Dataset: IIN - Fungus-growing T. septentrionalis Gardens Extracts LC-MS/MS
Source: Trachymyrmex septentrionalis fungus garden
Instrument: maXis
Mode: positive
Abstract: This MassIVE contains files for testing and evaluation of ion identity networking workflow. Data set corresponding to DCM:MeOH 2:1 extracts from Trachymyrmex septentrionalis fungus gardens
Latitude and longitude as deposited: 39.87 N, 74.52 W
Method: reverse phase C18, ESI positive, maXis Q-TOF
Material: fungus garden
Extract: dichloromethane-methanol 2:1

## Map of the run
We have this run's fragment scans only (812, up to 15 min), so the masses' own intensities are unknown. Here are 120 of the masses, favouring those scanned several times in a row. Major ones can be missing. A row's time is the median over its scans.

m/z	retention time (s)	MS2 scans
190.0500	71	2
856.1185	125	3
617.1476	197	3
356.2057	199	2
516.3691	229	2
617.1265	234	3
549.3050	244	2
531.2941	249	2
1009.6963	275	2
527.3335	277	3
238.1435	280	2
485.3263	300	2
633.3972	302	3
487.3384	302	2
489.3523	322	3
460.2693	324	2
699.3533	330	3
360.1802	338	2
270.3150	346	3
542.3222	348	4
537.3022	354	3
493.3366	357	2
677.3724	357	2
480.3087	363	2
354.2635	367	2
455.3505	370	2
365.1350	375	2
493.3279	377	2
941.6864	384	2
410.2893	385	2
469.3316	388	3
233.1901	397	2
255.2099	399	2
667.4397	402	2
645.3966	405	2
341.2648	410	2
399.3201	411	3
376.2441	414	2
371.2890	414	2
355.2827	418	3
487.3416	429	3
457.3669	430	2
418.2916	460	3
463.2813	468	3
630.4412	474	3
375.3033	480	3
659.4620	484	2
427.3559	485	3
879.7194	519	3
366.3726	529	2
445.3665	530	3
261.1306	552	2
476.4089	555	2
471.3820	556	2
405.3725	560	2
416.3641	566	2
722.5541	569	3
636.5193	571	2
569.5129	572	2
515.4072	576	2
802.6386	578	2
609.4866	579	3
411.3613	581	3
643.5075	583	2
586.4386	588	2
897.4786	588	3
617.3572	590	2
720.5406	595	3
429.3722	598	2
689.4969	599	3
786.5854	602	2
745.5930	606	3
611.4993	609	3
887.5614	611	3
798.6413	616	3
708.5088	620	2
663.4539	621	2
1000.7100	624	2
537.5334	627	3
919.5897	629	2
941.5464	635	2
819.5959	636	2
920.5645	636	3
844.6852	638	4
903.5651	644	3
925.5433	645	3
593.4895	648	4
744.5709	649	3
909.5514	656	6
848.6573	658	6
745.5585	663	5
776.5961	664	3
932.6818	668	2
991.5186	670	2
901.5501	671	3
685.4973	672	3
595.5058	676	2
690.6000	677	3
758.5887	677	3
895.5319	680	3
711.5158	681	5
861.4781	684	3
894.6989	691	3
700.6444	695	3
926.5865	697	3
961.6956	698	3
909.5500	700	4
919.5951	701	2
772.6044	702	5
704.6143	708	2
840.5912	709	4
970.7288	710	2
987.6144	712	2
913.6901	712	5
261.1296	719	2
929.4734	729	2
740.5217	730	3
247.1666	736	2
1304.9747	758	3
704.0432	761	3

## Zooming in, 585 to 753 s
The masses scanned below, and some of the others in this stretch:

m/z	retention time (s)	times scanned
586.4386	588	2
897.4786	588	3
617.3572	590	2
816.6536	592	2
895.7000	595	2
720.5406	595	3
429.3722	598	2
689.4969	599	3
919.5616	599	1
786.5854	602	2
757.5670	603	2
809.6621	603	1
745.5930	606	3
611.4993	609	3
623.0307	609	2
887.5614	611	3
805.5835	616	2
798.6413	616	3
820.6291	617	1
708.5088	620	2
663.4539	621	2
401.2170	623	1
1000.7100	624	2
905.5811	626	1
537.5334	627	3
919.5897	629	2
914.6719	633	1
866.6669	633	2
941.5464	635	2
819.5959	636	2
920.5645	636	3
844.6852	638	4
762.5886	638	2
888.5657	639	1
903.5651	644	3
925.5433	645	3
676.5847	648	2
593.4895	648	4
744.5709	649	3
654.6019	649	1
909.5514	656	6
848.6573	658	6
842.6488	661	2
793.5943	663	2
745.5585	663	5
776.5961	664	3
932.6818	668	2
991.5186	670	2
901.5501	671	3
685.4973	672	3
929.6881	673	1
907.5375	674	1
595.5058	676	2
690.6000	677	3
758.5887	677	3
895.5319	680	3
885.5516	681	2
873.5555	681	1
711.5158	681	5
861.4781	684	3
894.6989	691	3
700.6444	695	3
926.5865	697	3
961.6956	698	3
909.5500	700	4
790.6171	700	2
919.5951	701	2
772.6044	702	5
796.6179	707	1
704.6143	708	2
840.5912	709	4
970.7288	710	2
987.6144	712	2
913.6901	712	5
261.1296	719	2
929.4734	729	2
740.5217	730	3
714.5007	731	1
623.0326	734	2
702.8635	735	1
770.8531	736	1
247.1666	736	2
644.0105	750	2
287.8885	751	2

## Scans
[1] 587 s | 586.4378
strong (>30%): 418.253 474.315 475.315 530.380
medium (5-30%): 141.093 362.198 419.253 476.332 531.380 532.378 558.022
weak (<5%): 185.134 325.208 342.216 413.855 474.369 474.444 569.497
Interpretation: Best ion formula, uncertain: C36H61NO3P+. (p = 0.66).
Peak formulas, by exact mass: m/z 530.380 C32H53NO3P+ (loss of C4H8); m/z 476.332 C28H47NO3P+ (loss of C8H14); m/z 474.315 C28H45NO3P+ (loss of C8H16); m/z 418.253 C24H37NO3P+ (loss of C12H24)

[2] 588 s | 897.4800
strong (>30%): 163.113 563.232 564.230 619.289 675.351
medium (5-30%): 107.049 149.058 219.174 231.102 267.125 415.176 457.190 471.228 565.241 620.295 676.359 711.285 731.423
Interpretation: Best ion formula, uncertain: C53H69O12+. (p = 0.57).
Peak formulas, by exact mass: m/z 711.285 C41H43O11+ (loss of C12H26O); m/z 675.351 C40H51O9+; m/z 619.289 C36H43O9+; m/z 565.241 C32H37O9+; m/z 563.232 C32H35O9+; m/z 471.228 C34H31O2+; m/z 415.176 C23H27O7+; m/z 231.102 C14H15O3+; m/z 219.174 C15H23O+; m/z 107.049 C7H7O+
Chance of each structure for C53H68O12 [M+H]+: CC(C)(C)c1cc(CCC(=O)OCC(COC(=O)CCc2ccc(O)cc2)(COC(=O)CCc2ccc(O)cc2)COC(=O)CCc2cc(C(C)(C)C)c(O)c(C(C)(C)C)c2)ccc1O (in silico) (0.14); other (0.86)

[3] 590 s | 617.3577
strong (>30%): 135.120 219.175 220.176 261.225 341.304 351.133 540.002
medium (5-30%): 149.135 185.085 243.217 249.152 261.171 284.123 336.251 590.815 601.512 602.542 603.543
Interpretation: Unknown.

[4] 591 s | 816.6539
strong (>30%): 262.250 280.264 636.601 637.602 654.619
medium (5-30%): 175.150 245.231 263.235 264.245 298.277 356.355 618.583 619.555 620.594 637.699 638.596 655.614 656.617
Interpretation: Tentatively the lipid HexCer 40:1;O4 (C46H89NO10, [M+H]+). (p = 0.61).
Peak formulas, by exact mass: m/z 656.617 C40H82NO5+ (loss of C6H8O5); m/z 654.619 C44H80NO2+; m/z 620.594 C40H78NO3+ (loss of C6H12O7); m/z 619.555 C36H75O7+ (loss of C10H15NO3); m/z 618.583 C40H76NO3+ (loss of C6H14O7); m/z 356.355 C22H46NO2+; m/z 280.264 C18H34NO+; m/z 263.235 C18H31O+

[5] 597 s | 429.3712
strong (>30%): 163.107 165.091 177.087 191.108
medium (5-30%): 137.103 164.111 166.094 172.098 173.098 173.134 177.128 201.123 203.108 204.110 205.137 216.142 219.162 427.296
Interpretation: Ion formula C29H49O2+; adduct and structure open. Some main peaks are unassigned, so the spectrum may be mixed.

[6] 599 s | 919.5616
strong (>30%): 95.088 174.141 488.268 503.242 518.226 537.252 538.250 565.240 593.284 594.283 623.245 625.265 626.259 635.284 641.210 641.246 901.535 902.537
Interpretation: Mass differences fit NH3 to 902.537.

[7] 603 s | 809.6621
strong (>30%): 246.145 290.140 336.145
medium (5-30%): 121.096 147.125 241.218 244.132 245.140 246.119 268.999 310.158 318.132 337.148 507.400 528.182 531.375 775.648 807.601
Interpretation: Small ions: 147.125 C5H15N4O+, 121.096 C4H13N2O2+.

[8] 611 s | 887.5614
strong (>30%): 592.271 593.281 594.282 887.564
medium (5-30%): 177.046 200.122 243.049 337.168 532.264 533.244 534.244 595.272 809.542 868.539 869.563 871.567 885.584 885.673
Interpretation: Ion C55H75N4O6+, likely [M+H]+ of C55H74N4O6; structure open. (p = 0.90). Likely class: Tetrapyrroles and derivatives. A better scan would help confirm this.
Peak formulas, by exact mass: m/z 887.564 C55H75N4O6+ (precursor); m/z 869.563 C55H73N4O5+ (loss of H2O); m/z 592.271 C37H38NO6+; m/z 533.244 C34H33N2O4+; m/z 532.264 C34H34N3O3+

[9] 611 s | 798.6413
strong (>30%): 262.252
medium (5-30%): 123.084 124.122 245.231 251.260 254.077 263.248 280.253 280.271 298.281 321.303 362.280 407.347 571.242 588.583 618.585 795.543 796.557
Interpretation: Best ion formula, uncertain: C46H88NO9+. (p = 0.68).
Peak formulas, by exact mass: m/z 618.585 C40H76NO3+ (loss of C6H12O6); m/z 262.252 C18H32N+

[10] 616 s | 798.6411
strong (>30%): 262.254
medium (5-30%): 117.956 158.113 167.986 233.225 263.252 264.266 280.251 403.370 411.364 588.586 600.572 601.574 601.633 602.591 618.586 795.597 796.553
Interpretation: Probably HexCer 40:2;O3, C46H87NO9, as [M+H]+. (p = 0.74).
Peak formulas, by exact mass: m/z 618.586 C40H76NO3+ (loss of C6H12O6); m/z 602.591 C40H76NO2+ (loss of C6H12O7); m/z 600.572 C40H74NO2+ (loss of C6H14O7); m/z 411.364 C29H47O+; m/z 262.254 C18H32N+; m/z 233.225 C17H29+

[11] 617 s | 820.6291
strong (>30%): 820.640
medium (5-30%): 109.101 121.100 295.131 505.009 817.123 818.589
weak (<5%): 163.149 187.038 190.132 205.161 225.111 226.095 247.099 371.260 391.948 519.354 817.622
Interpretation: Appears at about the same time as scan 10, and the two masses fit one molecule, C46H87NO9, as [M+H]+ there and [M+Na]+ here. That would make the ion C46H87NNaO9+.
Peak formulas, by exact mass: m/z 163.149 C12H19+; m/z 121.100 C9H13+; m/z 109.101 C8H13+

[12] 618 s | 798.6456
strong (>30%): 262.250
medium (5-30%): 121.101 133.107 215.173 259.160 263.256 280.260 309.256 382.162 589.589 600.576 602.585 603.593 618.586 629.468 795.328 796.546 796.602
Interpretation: Ion C46H88NO9+, likely [M+H]+ of C46H87NO9; structure open. (p = 0.85). Likely class: Sphingolipids.
Peak formulas, by exact mass: m/z 618.586 C40H76NO3+ (loss of C6H12O6); m/z 602.585 C40H76NO2+ (loss of C6H12O7); m/z 589.589 C40H77O2+; m/z 309.256 C23H33+; m/z 262.250 C18H32N+; m/z 121.101 C9H13+

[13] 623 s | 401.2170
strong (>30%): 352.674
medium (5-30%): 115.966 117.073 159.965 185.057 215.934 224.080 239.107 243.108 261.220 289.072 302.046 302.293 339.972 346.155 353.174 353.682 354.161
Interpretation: No confident match or formula.

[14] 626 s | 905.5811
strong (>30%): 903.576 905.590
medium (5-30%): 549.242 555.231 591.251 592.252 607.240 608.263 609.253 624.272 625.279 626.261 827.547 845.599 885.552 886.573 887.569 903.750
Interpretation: Mass differences fit H2O to 887.569.

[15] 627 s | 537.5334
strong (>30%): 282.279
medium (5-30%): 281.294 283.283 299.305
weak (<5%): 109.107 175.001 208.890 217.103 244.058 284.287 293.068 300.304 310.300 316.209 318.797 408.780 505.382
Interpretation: [M+H]+ of C34H68N2O2; a weak lead is N-[2-(hexadecanoylamino)ethyl]hexadecanamide, CCCCCCCCCCCCCCCC(=O)NCCNC(=O)CCCCCCCCCCCCCCC or something close to it. (p = 0.59). Likely class: Fatty Acyls. A better scan would help confirm this.
Peak formulas, by exact mass: m/z 299.305 C18H39N2O+; m/z 282.279 C18H36NO+; m/z 281.294 C18H37N2+

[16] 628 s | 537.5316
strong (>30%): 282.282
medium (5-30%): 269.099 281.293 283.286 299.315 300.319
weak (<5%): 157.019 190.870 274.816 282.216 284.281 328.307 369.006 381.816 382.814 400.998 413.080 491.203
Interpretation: Best ion formula, uncertain: C34H69N2O2+. A better scan would help confirm this.

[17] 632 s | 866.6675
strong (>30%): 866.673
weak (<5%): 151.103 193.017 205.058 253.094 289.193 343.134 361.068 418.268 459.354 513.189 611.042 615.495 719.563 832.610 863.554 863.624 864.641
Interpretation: Ion formula C48H93NNaO10+; adduct and structure open. This ion alone may not settle the call.

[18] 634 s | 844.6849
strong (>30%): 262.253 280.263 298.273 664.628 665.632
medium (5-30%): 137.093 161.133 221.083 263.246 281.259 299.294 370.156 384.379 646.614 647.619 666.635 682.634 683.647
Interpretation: Tentatively the lipid HexCer 42:1;O4 (C48H93NO10, [M+H]+). (p = 0.59).
Peak formulas, by exact mass: m/z 682.634 C42H84NO5+ (loss of C6H10O5); m/z 664.628 C42H82NO4+ (loss of C6H12O6); m/z 646.614 C42H80NO3+ (loss of C6H14O7); m/z 299.294 C19H39O2+; m/z 298.273 C18H36NO2+; m/z 280.263 C18H34NO+; m/z 262.253 C18H32N+; m/z 161.133 C12H17+

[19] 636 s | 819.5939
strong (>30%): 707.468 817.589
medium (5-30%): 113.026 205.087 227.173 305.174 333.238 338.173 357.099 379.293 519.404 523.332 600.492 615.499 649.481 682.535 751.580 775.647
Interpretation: No confident match or formula.

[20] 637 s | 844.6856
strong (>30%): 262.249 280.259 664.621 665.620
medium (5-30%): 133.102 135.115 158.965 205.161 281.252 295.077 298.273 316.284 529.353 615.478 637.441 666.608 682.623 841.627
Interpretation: Probably HexCer 42:1;O4, C48H93NO10, as [M+H]+.

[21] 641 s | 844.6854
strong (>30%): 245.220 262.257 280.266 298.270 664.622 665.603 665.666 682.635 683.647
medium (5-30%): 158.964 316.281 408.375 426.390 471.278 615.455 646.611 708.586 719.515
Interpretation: Probably HexCer 42:1;O4, C48H93NO10, as [M+H]+.

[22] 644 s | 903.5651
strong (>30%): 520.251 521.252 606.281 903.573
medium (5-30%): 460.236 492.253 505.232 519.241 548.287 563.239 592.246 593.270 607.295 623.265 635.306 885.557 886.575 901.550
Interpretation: Mass differences fit H2O to 885.557.

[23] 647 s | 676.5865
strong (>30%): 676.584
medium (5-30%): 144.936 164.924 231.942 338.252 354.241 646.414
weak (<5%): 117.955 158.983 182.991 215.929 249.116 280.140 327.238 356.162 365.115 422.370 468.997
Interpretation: Ion formula C40H79NNaO5+; adduct and structure open. This ion alone may not settle the call.

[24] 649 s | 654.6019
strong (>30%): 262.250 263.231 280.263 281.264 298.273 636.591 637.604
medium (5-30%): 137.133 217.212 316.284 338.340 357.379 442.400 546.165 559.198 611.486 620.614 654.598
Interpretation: Tentatively the lipid Cer 40:1;O4 (C40H79NO5, [M+H]+). (p = 0.57).
Peak formulas, by exact mass: m/z 654.598 C40H80NO5+ (precursor); m/z 636.591 C40H78NO4+ (loss of H2O); m/z 338.340 C22H44NO+; m/z 316.284 C18H38NO3+; m/z 298.273 C18H36NO2+; m/z 280.263 C18H34NO+; m/z 137.133 C10H17+

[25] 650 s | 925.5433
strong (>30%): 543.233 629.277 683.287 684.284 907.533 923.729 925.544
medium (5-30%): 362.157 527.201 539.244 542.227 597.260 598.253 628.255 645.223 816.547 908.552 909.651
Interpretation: Mass differences fit H2O to 907.533.

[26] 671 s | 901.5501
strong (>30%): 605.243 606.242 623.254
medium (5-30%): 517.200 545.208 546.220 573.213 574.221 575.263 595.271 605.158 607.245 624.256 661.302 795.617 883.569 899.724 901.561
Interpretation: Ion C55H73N4O7+, likely [M+H]+ of C55H72N4O7; structure open. (p = 0.81). Likely class: Tetrapyrroles and derivatives.
Peak formulas, by exact mass: m/z 661.302 C39H41N4O6+; m/z 623.254 C35H35N4O7+; m/z 605.243 C35H33N4O6+; m/z 595.271 C37H39O7+; m/z 575.263 C35H35N4O4+; m/z 574.221 C36H32NO6+; m/z 573.213 C34H29N4O5+; m/z 546.220 C30H32N3O7+; m/z 545.208 C34H29N2O5+
Chance of each structure for C55H72N4O7 [M+H]+: C=Cc1c(C)c2cc3nc(c4c5[nH]c(cc6nc(cc1[nH]2)C(C=O)=C6CC)c(C)c5C(=O)C4(O)C(=O)OC)C(CCC(=O)OCC=C(C)CCCC(C)CCCC(C)CCCC(C)C)C3C (0.27); C=CC1=C(C)C2=NC1=CC1=NC(=CC3=NC4=C(C5=NC(=C2)C(C)C5CCC(=O)OCC=C(C)CCCC(C)CCCC(C)CCCC(C)C)C2(C(=O)OC)OOC2(O)C4=C3C)C(CC)=C1C (0.04); other (0.69)

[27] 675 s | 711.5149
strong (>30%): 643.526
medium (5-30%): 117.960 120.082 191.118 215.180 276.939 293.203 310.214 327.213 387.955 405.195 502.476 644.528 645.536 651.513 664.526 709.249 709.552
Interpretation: Small ions: 120.082 C8H10N+.

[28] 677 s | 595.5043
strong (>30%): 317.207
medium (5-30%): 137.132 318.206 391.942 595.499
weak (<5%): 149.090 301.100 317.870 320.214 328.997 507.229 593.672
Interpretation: Formula candidates: C35H67N2O5+, score 0.18.

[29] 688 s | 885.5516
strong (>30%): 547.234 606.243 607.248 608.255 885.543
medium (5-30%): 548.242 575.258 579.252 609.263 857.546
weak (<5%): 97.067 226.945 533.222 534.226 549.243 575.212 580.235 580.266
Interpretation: Ion C55H73N4O6+, likely [M+H]+ of C55H72N4O6; structure open.

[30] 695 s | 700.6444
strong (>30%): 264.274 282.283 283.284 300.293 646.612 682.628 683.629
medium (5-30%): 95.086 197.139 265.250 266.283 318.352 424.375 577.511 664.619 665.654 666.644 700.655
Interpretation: Ion formula C42H86NO6+; adduct and structure open. Some main peaks are unassigned, so the spectrum may be mixed.

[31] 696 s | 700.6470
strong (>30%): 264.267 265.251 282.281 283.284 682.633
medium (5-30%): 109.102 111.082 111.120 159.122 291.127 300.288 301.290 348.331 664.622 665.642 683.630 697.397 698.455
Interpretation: Best ion formula, uncertain: C42H86NO6+. (p = 0.84).
Peak formulas, by exact mass: m/z 682.633 C42H84NO5+ (loss of H2O); m/z 664.622 C42H82NO4+ (loss of 2 H2O); m/z 300.288 C18H38NO2+; m/z 282.281 C18H36NO+; m/z 265.251 C18H33O+; m/z 264.267 C18H34N+; m/z 111.082 C7H11O+; m/z 109.102 C8H13+

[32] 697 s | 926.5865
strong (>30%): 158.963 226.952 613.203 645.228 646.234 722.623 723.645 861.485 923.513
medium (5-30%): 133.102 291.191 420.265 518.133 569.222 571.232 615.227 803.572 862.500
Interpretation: Small ions: 133.102 C10H13+.

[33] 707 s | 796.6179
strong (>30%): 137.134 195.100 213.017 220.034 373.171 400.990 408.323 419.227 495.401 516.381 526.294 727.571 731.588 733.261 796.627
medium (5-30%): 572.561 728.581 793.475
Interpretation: Small ions: 137.134 C10H17+.

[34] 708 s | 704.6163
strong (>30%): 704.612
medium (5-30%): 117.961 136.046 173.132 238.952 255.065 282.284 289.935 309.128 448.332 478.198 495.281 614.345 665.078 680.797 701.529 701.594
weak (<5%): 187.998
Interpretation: Best ion formula, uncertain: C42H83NNaO5+. This ion alone may not settle the call.

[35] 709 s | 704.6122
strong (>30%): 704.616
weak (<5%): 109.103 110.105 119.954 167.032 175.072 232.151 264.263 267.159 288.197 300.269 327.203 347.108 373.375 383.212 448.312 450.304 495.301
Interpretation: Best ion formula, uncertain: C42H83NNaO5+. This ion alone may not settle the call.

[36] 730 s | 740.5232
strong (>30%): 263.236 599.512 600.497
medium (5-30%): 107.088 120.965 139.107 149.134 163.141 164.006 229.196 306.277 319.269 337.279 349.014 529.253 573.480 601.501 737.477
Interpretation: Ion formula C41H75NO8P+; adduct and structure open.

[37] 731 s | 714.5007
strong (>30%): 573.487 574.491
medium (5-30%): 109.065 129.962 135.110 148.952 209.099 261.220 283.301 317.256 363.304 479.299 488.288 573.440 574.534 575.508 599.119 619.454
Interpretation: Tentatively the lipid PE 34:3 (C39H72NO8P, [M+H]+). (p = 0.57).
Peak formulas, by exact mass: m/z 575.508 C37H67O4+ (loss of C2H6NO4P); m/z 573.487 C37H65O4+ (loss of C2H8NO4P); m/z 283.301 C19H39O+; m/z 261.220 C18H29O+; m/z 109.065 C7H9O+

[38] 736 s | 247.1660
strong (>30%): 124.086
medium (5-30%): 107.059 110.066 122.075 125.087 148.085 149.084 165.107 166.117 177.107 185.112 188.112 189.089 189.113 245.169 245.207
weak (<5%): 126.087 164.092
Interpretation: Ion formula C12H19N6+; adduct and structure open. A better scan would help confirm this. (p = 0.96).
Peak formulas, by exact mass: m/z 189.113 C10H13N4+ (loss of C2H6N2); m/z 189.089 C8H9N6+ (loss of C4H10); m/z 164.092 C7H10N5+ (loss of C5H9N); m/z 124.086 C6H10N3+ (loss of C6H9N3)

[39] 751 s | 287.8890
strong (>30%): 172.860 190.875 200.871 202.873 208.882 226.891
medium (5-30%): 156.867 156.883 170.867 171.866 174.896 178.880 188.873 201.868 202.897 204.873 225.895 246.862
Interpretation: Best ion formula, uncertain: C4H5Cl2KNO5S+. A better scan would help confirm this. Some main peaks are unassigned, so the spectrum may be mixed.

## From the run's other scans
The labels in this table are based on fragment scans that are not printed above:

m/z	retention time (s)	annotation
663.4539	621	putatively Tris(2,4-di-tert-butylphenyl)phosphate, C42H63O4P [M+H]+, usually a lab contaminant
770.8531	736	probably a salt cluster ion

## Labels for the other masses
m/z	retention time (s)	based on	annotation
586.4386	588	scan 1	tentatively C36H61NO3P+
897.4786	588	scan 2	tentatively C53H69O12+
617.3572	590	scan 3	unknown
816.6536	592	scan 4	tentatively HexCer 40:1;O4, C46H89NO10 [M+H]+
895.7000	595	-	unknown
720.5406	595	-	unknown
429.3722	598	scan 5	probably C29H49O2+ (the spectrum may be mixed)
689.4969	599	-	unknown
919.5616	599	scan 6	unknown
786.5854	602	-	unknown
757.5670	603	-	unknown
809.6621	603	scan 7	unknown
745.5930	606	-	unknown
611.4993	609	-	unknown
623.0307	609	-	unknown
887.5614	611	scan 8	probably C55H74N4O6 [M+H]+
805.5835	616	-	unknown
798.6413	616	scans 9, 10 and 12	likely HexCer 40:2;O3, C46H87NO9 [M+H]+
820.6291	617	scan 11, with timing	probably [M+Na]+ of the molecule that gives 798.6413 (likely HexCer 40:2;O3)
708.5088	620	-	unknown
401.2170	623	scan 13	unknown
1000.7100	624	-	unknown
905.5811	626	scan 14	unknown
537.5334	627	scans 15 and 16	tentatively N-[2-(hexadecanoylamino)ethyl]hexadecanamide or an isomer, C34H68N2O2 [M+H]+, usually a lab contaminant
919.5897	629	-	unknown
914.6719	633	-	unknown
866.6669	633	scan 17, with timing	probably [M+Na]+ of the molecule that gives 844.6852 (likely HexCer 42:1;O4)
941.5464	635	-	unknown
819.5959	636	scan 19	unknown
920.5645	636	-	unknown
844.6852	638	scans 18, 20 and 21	likely HexCer 42:1;O4, C48H93NO10 [M+H]+
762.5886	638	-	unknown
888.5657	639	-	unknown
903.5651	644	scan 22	unknown
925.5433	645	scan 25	unknown
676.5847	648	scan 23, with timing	probably [M+Na]+ of the molecule that gives 654.6019 (tentatively Cer 40:1;O4)
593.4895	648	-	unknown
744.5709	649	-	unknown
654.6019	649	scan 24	tentatively Cer 40:1;O4, C40H79NO5 [M+H]+
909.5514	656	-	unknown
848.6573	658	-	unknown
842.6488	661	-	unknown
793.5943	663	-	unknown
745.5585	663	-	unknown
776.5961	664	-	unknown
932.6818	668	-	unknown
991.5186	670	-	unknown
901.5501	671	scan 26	probably C55H72N4O7 [M+H]+
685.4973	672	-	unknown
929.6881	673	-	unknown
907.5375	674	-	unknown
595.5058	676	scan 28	unknown
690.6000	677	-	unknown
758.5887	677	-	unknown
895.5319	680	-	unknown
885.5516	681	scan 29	probably C55H72N4O6 [M+H]+
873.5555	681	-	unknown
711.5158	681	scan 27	unknown
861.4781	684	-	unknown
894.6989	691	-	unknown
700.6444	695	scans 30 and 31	probably C42H86NO6+ (the spectrum may be mixed)
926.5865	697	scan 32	unknown
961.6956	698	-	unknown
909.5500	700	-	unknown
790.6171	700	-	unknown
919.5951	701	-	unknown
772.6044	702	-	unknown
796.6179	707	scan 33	unknown
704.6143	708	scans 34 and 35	tentatively C42H83NNaO5+
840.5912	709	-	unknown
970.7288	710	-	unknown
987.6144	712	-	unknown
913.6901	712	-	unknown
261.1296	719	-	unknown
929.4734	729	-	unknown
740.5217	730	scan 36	probably C41H75NO8P+
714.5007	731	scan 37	tentatively PE 34:3, C39H72NO8P [M+H]+
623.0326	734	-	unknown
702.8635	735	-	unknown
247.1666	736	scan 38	probably C12H19N6+
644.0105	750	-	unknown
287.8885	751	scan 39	tentatively C4H5Cl2KNO5S+ (the spectrum may be mixed)

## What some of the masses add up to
- At 616 s, 2 masses probably come from one molecule, likely HexCer 40:2;O3 (C46H87NO9): 798.6413 [M+H]+ and 820.6291 [M+Na]+.
- At 638 s, 2 masses probably come from one molecule, likely HexCer 42:1;O4 (C48H93NO10): 844.6852 [M+H]+ and 866.6669 [M+Na]+.
- At 649 s, 2 masses probably come from one molecule, tentatively Cer 40:1;O4 (C40H79NO5): 654.6019 [M+H]+ and 676.5847 [M+Na]+.